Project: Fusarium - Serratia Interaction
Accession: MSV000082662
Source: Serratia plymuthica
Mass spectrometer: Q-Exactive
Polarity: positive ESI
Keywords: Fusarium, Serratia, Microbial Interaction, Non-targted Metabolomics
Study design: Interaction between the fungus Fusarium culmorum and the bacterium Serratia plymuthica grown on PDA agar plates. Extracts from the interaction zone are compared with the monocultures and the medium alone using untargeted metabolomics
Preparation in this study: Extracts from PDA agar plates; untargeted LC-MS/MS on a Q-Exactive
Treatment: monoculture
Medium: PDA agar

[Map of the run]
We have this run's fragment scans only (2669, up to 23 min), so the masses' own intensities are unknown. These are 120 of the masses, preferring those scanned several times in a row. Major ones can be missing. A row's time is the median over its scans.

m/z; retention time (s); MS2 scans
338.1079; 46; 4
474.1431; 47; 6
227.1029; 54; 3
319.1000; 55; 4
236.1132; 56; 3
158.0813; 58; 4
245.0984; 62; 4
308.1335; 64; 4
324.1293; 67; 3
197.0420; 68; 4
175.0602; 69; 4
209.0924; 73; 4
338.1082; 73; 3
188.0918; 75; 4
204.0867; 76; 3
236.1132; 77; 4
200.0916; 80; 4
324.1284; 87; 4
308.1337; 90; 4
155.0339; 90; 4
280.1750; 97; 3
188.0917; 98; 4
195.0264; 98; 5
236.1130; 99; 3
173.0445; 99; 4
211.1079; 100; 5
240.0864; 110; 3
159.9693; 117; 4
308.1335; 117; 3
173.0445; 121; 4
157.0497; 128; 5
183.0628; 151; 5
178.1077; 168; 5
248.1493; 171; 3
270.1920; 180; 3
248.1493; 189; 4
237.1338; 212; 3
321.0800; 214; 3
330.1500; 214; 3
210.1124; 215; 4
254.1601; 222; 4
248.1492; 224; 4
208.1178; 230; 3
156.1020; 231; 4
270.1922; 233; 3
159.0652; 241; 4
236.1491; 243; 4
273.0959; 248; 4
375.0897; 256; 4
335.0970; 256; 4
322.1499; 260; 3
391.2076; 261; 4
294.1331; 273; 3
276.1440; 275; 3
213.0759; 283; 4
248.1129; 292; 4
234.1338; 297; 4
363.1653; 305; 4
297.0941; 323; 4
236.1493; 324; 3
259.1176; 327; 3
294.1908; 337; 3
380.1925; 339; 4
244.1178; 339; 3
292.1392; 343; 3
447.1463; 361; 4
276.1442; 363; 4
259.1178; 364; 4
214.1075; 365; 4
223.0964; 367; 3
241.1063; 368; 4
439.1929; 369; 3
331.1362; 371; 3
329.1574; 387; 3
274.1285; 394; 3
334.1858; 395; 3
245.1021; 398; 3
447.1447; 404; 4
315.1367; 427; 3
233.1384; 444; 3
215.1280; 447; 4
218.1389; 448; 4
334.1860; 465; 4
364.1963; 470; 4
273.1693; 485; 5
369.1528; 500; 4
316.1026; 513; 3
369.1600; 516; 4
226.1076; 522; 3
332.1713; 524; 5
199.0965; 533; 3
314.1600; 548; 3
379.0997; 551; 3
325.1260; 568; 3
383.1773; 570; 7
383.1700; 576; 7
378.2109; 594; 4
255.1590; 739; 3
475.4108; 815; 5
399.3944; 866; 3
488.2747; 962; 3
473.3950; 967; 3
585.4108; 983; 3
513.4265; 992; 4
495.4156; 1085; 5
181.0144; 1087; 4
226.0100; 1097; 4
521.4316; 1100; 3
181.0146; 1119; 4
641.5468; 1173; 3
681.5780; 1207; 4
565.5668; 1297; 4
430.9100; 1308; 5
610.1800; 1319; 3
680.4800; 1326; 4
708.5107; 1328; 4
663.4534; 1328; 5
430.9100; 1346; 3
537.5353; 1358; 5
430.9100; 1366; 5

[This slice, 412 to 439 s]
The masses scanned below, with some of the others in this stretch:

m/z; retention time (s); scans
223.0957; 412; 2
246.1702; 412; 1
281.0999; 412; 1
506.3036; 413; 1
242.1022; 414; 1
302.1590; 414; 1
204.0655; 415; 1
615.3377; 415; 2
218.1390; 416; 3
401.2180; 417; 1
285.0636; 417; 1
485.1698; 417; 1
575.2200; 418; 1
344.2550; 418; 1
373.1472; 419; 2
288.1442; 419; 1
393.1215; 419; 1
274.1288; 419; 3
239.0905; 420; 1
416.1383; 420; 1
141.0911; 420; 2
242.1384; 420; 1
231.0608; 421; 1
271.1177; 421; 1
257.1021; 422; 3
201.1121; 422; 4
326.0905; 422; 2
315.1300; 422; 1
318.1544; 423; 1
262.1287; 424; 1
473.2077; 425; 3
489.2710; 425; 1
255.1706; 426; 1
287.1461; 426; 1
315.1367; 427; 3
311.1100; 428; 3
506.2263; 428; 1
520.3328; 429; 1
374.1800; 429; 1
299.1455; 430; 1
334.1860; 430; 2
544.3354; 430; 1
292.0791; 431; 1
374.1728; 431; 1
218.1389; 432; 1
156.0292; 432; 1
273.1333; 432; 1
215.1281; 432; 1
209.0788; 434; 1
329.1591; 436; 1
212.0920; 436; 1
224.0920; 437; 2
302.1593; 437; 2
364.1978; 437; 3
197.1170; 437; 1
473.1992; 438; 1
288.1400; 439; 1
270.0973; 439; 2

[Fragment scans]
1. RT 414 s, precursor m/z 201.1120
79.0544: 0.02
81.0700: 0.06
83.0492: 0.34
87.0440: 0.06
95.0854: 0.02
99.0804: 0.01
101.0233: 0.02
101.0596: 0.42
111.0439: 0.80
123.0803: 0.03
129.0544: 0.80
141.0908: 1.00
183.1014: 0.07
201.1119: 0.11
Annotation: Composition C10H17O4+; not identified further. Possibly formed in the source. Estimated probability 0.99.
Peak assignments: 201.1119 C10H17O4+ (precursor) | 183.1014 C10H15O3+ | 141.0908 C8H13O2+ | 129.0544 C6H9O3+ | 111.0439 C6H7O2+ | 101.0596 C5H9O2+ | 87.0440 C4H7O2+ | 83.0492 C5H7O+ | 81.0700 C6H9+

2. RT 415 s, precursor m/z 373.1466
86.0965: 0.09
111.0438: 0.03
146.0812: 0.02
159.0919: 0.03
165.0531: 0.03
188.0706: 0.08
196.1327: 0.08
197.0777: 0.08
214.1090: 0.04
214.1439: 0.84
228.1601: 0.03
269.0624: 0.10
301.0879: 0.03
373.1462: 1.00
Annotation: Fragments with one fitting formula: 86.0965 C5H12N+. Formula: undetermined. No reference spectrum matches.

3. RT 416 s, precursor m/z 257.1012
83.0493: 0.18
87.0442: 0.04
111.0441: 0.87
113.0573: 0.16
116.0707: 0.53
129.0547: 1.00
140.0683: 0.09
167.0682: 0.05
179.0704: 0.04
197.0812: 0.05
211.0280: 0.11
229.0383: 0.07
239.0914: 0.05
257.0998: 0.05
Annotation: Composition C12H17O6+; not identified further. Estimated probability 0.99.
Peak assignments: 257.0998 C12H17O6+ (precursor) | 239.0914 C12H15O5+ | 197.0812 C10H13O4+ | 129.0547 C6H9O3+ | 111.0441 C6H7O2+ | 83.0493 C5H7O+

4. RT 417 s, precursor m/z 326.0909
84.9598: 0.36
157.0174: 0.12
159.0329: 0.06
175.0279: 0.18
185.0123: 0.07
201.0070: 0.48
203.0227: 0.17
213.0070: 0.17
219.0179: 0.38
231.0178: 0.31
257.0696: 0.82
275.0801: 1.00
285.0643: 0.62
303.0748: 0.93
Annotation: Reads as metal adduct ion. Estimated probability 0.82.

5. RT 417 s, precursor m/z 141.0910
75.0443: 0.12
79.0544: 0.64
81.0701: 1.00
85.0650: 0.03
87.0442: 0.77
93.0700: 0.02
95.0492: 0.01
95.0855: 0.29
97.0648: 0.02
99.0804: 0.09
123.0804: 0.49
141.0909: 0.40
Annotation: Composition C8H13O2+; not identified further. Estimated probability 1.00.
Peak assignments: 141.0909 C8H13O2+ (precursor) | 123.0804 C8H11O+ | 99.0804 C6H11O+ | 95.0855 C7H11+ | 87.0442 C4H7O2+ | 81.0701 C6H9+ | 79.0544 C6H7+ | 75.0443 C3H7O2+

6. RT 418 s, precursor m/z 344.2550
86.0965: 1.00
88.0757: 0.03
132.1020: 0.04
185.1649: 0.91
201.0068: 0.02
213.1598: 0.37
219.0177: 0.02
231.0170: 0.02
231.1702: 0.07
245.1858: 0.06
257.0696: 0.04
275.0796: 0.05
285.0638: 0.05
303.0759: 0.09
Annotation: Tentatively Val-Leu-Ile, CCC(C)C(NC(=O)C(CC(C)C)NC(=O)C(N)C(C)C)C(=O)O or a related isomer (C17H33N3O4, [M+H]+). Estimated probability 0.51.
Peak assignments: 245.1858 C12H25N2O3+ | 231.1702 C11H23N2O3+ | 213.1598 C11H21N2O2+ | 185.1649 C10H21N2O+ | 132.1020 C6H14NO2+ | 86.0965 C5H12N+

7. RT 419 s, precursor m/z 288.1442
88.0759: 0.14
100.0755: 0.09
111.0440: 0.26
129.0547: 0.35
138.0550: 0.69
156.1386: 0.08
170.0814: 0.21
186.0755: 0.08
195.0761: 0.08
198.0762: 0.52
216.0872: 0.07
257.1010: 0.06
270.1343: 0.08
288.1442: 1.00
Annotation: Likely formula C13H21NO6 ([M+H]+, ion C13H22NO6+). Estimated probability 0.76.
Peak assignments: 288.1442 C13H22NO6+ (precursor) | 270.1343 C13H20NO5+ | 257.1010 C12H17O6+ | 216.0872 C9H14NO5+ | 198.0762 C9H12NO4+ | 186.0755 C8H12NO4+ | 170.0814 C8H12NO3+ | 156.1386 C9H18NO+ | 138.0550 C7H8NO2+ | 129.0547 C6H9O3+ | 111.0440 C6H7O2+ | 100.0755 C5H10NO+ | 88.0759 C4H10NO+

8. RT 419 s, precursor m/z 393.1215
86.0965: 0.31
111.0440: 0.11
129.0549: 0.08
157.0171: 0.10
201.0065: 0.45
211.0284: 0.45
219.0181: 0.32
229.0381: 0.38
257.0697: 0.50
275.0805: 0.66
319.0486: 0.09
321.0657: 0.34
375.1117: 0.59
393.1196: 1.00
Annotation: Precursor loses H2O to 375.1117. Fragments with one fitting formula: 129.0549 C6H9O3+, 111.0440 C6H7O2+, 86.0965 C5H12N+. Possible markers: 86.0965 (leucine or isoleucine immonium). Formula: undetermined. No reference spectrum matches.

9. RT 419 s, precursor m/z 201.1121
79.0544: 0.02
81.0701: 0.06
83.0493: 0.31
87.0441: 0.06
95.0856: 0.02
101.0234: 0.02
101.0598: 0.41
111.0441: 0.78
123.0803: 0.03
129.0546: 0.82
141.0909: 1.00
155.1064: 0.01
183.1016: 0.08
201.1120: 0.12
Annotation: Composition C10H17O4+; not identified further. Possibly formed in the source. Estimated probability 0.99.
Peak assignments: 201.1120 C10H17O4+ (precursor) | 183.1016 C10H15O3+ | 141.0909 C8H13O2+ | 129.0546 C6H9O3+ | 111.0441 C6H7O2+ | 101.0598 C5H9O2+ | 87.0441 C4H7O2+ | 83.0493 C5H7O+ | 81.0701 C6H9+

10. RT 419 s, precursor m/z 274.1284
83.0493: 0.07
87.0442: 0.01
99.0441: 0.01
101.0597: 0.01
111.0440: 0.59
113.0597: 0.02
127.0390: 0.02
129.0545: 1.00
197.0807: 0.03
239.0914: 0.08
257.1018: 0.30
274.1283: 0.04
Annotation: Composition C12H20NO6+; not identified further. Estimated probability 1.00.
Peak assignments: 274.1283 C12H20NO6+ (precursor) | 257.1018 C12H17O6+ | 239.0914 C12H15O5+ | 129.0545 C6H9O3+ | 111.0440 C6H7O2+ | 83.0493 C5H7O+

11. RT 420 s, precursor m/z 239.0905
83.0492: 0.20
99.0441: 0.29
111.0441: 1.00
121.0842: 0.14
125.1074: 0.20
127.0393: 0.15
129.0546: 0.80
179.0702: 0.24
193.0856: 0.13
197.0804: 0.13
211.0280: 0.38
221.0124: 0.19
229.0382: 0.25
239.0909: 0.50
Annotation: Likely formula C12H14O5 ([M+H]+, ion C12H15O5+). Estimated probability 0.70.
Chance of each structure for C12H14O5 [M+H]+: 4-(2,5-dimethyl-4-oxofuran-3-yl)oxy-2,5-dimethylfuran-3-one, CC1=C(OC2=C(C)OC(C)C2=O)C(=O)C(C)O1: 0.13 | CC1(OC2(C)CC=C(C=O)O2)CC=C(C=O)O1: 0.06 | other: 0.81
Peak assignments: 239.0909 C12H15O5+ (precursor) | 197.0804 C10H13O4+ | 193.0856 C11H13O3+ | 179.0702 C10H11O3+ | 129.0546 C6H9O3+ | 127.0393 C6H7O3+ | 111.0441 C6H7O2+ | 99.0441 C5H7O2+ | 83.0492 C5H7O+

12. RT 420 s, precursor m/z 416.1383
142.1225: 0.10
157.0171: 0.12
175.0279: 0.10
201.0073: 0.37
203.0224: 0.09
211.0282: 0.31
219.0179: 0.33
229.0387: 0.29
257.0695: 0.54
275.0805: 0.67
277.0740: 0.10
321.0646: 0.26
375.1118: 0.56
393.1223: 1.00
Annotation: Formula: undetermined. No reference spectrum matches.

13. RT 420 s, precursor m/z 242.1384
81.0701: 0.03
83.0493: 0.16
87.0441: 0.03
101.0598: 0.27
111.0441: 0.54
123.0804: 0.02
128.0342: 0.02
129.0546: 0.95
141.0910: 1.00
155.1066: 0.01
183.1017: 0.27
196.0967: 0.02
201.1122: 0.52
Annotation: Tentative composition C12H20NO4+. Estimated probability 0.68.
Peak assignments: 201.1122 C10H17O4+ | 183.1017 C10H15O3+ | 141.0910 C8H13O2+ | 129.0546 C6H9O3+ | 111.0441 C6H7O2+ | 101.0598 C5H9O2+ | 83.0493 C5H7O+

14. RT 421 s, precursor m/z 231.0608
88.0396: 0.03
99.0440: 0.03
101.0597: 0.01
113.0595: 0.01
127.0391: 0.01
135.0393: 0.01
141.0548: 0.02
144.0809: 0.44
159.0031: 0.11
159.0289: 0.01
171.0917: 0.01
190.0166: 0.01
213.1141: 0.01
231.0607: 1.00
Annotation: Fragments with one fitting formula: 99.0440 C5H7O2+, 88.0396 C3H6NO2+. Formula: undetermined. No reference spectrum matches.

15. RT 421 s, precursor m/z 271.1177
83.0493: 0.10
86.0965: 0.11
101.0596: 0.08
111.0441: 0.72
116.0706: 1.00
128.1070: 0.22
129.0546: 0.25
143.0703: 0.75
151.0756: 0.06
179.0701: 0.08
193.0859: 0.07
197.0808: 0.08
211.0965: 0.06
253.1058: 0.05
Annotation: Fragments with one fitting formula: 143.0703 C7H11O3+, 128.1070 C7H14NO+, 116.0706 C5H10NO2+, 111.0441 C6H7O2+, 86.0965 C5H12N+, 83.0493 C5H7O+. Formula: undetermined. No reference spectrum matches.

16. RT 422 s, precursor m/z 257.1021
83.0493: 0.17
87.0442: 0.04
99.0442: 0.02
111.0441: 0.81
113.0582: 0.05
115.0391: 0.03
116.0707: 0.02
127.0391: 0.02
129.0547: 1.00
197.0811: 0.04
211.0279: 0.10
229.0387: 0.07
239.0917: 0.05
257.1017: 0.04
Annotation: Composition C12H17O6+; not identified further. Estimated probability 0.99.
Peak assignments: 257.1017 C12H17O6+ (precursor) | 239.0917 C12H15O5+ | 197.0811 C10H13O4+ | 129.0547 C6H9O3+ | 111.0441 C6H7O2+ | 83.0493 C5H7O+

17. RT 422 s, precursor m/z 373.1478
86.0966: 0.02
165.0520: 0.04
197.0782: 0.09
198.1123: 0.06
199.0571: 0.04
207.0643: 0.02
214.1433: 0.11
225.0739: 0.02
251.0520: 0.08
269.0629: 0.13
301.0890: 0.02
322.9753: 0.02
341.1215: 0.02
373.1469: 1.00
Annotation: Tentative composition C16H22N4NaO5+. Estimated probability 0.63.
Peak assignments: 373.1469 C16H22N4NaO5+ (precursor) | 341.1215 C15H18N4NaO4+ | 251.0520 C8H10N3NaO5+• | 214.1433 C11H20NO3+ | 199.0571 C7H12NaO5+ | 198.1123 C10H16NO3+ | 197.0782 C8H14NaO4+ | 165.0520 C7H10NaO3+ | 86.0966 C5H12N+

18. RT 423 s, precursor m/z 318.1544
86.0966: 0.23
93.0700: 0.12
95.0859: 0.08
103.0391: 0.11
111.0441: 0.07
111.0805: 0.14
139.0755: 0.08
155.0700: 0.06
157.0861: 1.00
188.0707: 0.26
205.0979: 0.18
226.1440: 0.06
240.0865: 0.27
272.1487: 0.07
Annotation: Likely formula C14H23NO7 ([M+H]+, ion C14H24NO7+). Estimated probability 0.88.
Peak assignments: 272.1487 C13H22NO5+ | 240.0865 C11H14NO5+ | 226.1440 C12H20NO3+ | 188.0707 C11H10NO2+ | 157.0861 C8H13O3+ | 155.0700 C8H11O3+ | 139.0755 C8H11O2+ | 111.0805 C7H11O+ | 111.0441 C6H7O2+ | 103.0391 C4H7O3+ | 95.0859 C7H11+ | 93.0700 C7H9+ | 86.0966 C5H12N+

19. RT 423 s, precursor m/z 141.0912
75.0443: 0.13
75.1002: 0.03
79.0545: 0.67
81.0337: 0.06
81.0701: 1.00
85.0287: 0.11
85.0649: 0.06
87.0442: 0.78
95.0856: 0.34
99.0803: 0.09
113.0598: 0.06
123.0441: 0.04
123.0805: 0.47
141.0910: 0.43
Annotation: Composition C8H13O2+; not identified further. Estimated probability 1.00.
Peak assignments: 141.0910 C8H13O2+ (precursor) | 123.0805 C8H11O+ | 113.0598 C6H9O2+ | 99.0803 C6H11O+ | 95.0856 C7H11+ | 87.0442 C4H7O2+ | 85.0649 C5H9O+ | 85.0287 C4H5O2+ | 81.0701 C6H9+ | 81.0337 C5H5O+ | 79.0545 C6H7+ | 75.0443 C3H7O2+

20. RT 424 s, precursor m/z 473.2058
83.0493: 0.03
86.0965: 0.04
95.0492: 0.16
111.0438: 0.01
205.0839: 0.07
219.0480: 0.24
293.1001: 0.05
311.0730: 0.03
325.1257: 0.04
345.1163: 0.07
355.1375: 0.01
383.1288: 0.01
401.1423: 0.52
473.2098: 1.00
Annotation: Fragments with one fitting formula: 95.0492 C6H7O+, 86.0965 C5H12N+, 83.0493 C5H7O+. Formula: undetermined. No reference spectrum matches.

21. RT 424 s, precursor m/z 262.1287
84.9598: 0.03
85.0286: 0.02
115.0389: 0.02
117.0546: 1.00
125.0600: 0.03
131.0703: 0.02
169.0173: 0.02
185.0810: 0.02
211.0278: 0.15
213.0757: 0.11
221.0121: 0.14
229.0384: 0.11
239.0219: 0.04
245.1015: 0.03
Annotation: Likely formula C11H16O6 ([M+NH4]+, ion C11H20NO6+). Estimated probability 0.87.
Peak assignments: 213.0757 C10H13O5+ | 117.0546 C5H9O3+

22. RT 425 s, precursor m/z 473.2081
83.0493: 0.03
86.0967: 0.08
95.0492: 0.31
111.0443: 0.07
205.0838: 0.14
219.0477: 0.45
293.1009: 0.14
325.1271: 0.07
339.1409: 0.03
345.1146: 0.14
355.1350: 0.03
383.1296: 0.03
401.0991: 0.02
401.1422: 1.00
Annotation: Fragments with one fitting formula: 111.0443 C6H7O2+, 95.0492 C6H7O+, 86.0967 C5H12N+. Formula: undetermined. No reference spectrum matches.

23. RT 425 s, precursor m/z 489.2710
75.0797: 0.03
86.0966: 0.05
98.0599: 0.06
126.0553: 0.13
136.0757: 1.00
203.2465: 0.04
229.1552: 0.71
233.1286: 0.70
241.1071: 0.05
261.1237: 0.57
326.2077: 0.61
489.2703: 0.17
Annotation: Likely formula C25H36N4O6 ([M+H]+, ion C25H37N4O6+). Estimated probability 0.92.
Chance of each structure for C25H36N4O6 [M+H]+: CCC(C)C(NC(=O)C1CCCN1C(=O)C1CCCN1C(=O)C(N)Cc1ccc(O)cc1)C(=O)O (in silico): 0.06 | CC(C)CC(NC(=O)C1CCCN1C(=O)C1CCCN1C(=O)C(N)Cc1ccc(O)cc1)C(=O)O (in silico): 0.04 | other: 0.90
Peak assignments: 489.2703 C25H37N4O6+ (precursor) | 326.2077 C16H28N3O4+ | 261.1237 C14H17N2O3+ | 233.1286 C13H17N2O2+ | 229.1552 C11H21N2O3+ | 136.0757 C8H10NO+ | 126.0553 C6H8NO2+ | 98.0599 C5H8NO+ | 86.0966 C5H12N+

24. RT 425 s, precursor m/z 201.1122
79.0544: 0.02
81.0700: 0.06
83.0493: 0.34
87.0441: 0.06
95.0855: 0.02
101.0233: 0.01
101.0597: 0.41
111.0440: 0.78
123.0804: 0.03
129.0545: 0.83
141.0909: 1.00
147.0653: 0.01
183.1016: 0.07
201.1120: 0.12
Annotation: Composition C10H17O4+; not identified further. Estimated probability 0.99.
Peak assignments: 201.1120 C10H17O4+ (precursor) | 183.1016 C10H15O3+ | 141.0909 C8H13O2+ | 129.0545 C6H9O3+ | 111.0440 C6H7O2+ | 101.0597 C5H9O2+ | 87.0441 C4H7O2+ | 83.0493 C5H7O+ | 81.0700 C6H9+

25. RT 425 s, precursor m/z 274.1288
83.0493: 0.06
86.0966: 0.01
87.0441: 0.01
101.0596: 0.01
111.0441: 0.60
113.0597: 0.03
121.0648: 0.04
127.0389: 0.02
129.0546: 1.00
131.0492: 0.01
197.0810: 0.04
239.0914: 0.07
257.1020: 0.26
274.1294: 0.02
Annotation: Composition C12H20NO6+; not identified further. Estimated probability 1.00.
Peak assignments: 274.1294 C12H20NO6+ (precursor) | 257.1020 C12H17O6+ | 239.0914 C12H15O5+ | 129.0546 C6H9O3+ | 121.0648 C8H9O+ | 111.0441 C6H7O2+ | 83.0493 C5H7O+

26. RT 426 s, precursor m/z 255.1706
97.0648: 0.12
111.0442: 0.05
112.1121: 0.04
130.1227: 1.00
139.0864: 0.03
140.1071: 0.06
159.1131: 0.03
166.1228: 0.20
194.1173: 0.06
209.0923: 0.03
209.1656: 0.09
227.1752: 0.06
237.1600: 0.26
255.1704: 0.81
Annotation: Likely formula C13H22N2O3 ([M+H]+, ion C13H23N2O3+). Estimated probability 0.76. Class: Carboxylic acids and derivatives.
Peak assignments: 255.1704 C13H23N2O3+ (precursor) | 237.1600 C13H21N2O2+ | 227.1752 C12H23N2O2+ | 209.1656 C12H21N2O+ | 194.1173 C11H16NO2+ | 166.1228 C10H16NO+ | 140.1071 C8H14NO+ | 130.1227 C7H16NO+ | 111.0442 C6H7O2+ | 97.0648 C6H9O+

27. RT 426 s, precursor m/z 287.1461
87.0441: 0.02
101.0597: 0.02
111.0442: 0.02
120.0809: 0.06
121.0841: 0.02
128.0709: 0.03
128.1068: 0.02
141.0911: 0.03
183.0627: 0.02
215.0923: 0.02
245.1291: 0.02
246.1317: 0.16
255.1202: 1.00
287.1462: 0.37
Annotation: Precursor loses CH4O to 255.1202. Fragments with one fitting formula: 120.0809 C8H10N+. Formula: undetermined. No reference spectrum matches.

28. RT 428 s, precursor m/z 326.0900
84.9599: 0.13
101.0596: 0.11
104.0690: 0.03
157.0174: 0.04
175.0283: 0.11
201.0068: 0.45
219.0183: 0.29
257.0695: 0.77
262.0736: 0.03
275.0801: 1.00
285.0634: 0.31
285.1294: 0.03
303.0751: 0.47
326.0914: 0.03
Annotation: Reads as metal adduct ion. Estimated probability 0.82.

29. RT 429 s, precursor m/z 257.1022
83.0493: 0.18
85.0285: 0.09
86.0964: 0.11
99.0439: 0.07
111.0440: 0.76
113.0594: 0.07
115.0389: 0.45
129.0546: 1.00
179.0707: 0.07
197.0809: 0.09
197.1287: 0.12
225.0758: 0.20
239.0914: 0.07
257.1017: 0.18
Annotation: Formula only (level 4): ion C12H17O6+; adduct uncertain.
Peak assignments: 257.1017 C12H17O6+ (precursor) | 239.0914 C12H15O5+ | 225.0758 C11H13O5+ | 197.0809 C10H13O4+ | 179.0707 C10H11O3+ | 129.0546 C6H9O3+ | 115.0389 C5H7O3+ | 113.0594 C6H9O2+ | 111.0440 C6H7O2+ | 99.0439 C5H7O2+ | 85.0285 C4H5O2+ | 83.0493 C5H7O+

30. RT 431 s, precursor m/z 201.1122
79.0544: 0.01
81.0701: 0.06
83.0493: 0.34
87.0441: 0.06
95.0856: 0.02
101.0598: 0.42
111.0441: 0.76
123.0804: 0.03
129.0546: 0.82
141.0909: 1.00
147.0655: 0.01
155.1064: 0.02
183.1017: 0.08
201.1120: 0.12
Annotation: Composition C10H17O4+; not identified further. Estimated probability 0.99.
Peak assignments: 201.1120 C10H17O4+ (precursor) | 183.1017 C10H15O3+ | 141.0909 C8H13O2+ | 129.0546 C6H9O3+ | 111.0441 C6H7O2+ | 101.0598 C5H9O2+ | 87.0441 C4H7O2+ | 83.0493 C5H7O+ | 81.0701 C6H9+

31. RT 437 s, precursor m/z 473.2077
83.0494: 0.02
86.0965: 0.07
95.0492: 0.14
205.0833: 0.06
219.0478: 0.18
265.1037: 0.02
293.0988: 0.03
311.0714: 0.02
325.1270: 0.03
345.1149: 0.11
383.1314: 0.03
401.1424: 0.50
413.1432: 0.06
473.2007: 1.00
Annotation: Fragments with one fitting formula: 95.0492 C6H7O+, 86.0965 C5H12N+. Formula: undetermined. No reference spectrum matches.

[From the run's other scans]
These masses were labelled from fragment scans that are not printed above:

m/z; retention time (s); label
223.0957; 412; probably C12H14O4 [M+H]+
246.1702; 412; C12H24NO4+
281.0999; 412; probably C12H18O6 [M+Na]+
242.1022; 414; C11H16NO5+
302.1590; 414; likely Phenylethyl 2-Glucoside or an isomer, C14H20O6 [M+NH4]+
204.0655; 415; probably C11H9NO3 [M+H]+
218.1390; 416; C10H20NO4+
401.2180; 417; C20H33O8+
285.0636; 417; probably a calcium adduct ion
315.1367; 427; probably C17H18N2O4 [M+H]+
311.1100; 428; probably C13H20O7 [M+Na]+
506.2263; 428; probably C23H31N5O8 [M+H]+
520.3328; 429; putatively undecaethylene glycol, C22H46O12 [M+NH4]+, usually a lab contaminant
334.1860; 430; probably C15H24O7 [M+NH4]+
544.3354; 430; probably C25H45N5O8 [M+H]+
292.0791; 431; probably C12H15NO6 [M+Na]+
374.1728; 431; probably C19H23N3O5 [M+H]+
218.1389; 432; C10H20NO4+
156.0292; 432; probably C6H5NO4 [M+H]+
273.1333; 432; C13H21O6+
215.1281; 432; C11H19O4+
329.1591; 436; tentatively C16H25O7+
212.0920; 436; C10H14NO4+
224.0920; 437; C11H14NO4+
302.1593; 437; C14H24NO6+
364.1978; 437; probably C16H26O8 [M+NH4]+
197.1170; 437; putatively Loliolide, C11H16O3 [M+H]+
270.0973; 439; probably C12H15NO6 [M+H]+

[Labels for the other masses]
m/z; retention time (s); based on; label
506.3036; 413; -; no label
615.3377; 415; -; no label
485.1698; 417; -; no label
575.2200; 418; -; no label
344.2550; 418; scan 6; tentatively Val-Leu-Ile or an isomer, C17H33N3O4 [M+H]+
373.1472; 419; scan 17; tentatively C16H22N4NaO5+
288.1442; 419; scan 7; probably C13H21NO6 [M+H]+
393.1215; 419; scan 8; no label
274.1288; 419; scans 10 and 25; C12H20NO6+
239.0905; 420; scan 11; probably C12H14O5 [M+H]+
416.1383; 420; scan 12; no label
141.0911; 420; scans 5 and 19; C8H13O2+
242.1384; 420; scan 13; tentatively C12H20NO4+
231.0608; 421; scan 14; no label
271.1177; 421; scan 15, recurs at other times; no label (perhaps background, or a peak's tail)
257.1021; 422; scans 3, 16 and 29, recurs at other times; C12H17O6+ (perhaps background, or a peak's tail)
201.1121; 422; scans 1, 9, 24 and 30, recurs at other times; C10H17O4+ (perhaps background, or a peak's tail)
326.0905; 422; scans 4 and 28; probably a metal adduct ion
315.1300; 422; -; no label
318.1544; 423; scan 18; probably C14H23NO7 [M+H]+
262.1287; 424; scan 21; probably C11H16O6 [M+NH4]+
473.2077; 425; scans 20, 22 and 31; no label
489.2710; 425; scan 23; probably C25H36N4O6 [M+H]+
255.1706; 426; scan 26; probably C13H22N2O3 [M+H]+
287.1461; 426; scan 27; no label
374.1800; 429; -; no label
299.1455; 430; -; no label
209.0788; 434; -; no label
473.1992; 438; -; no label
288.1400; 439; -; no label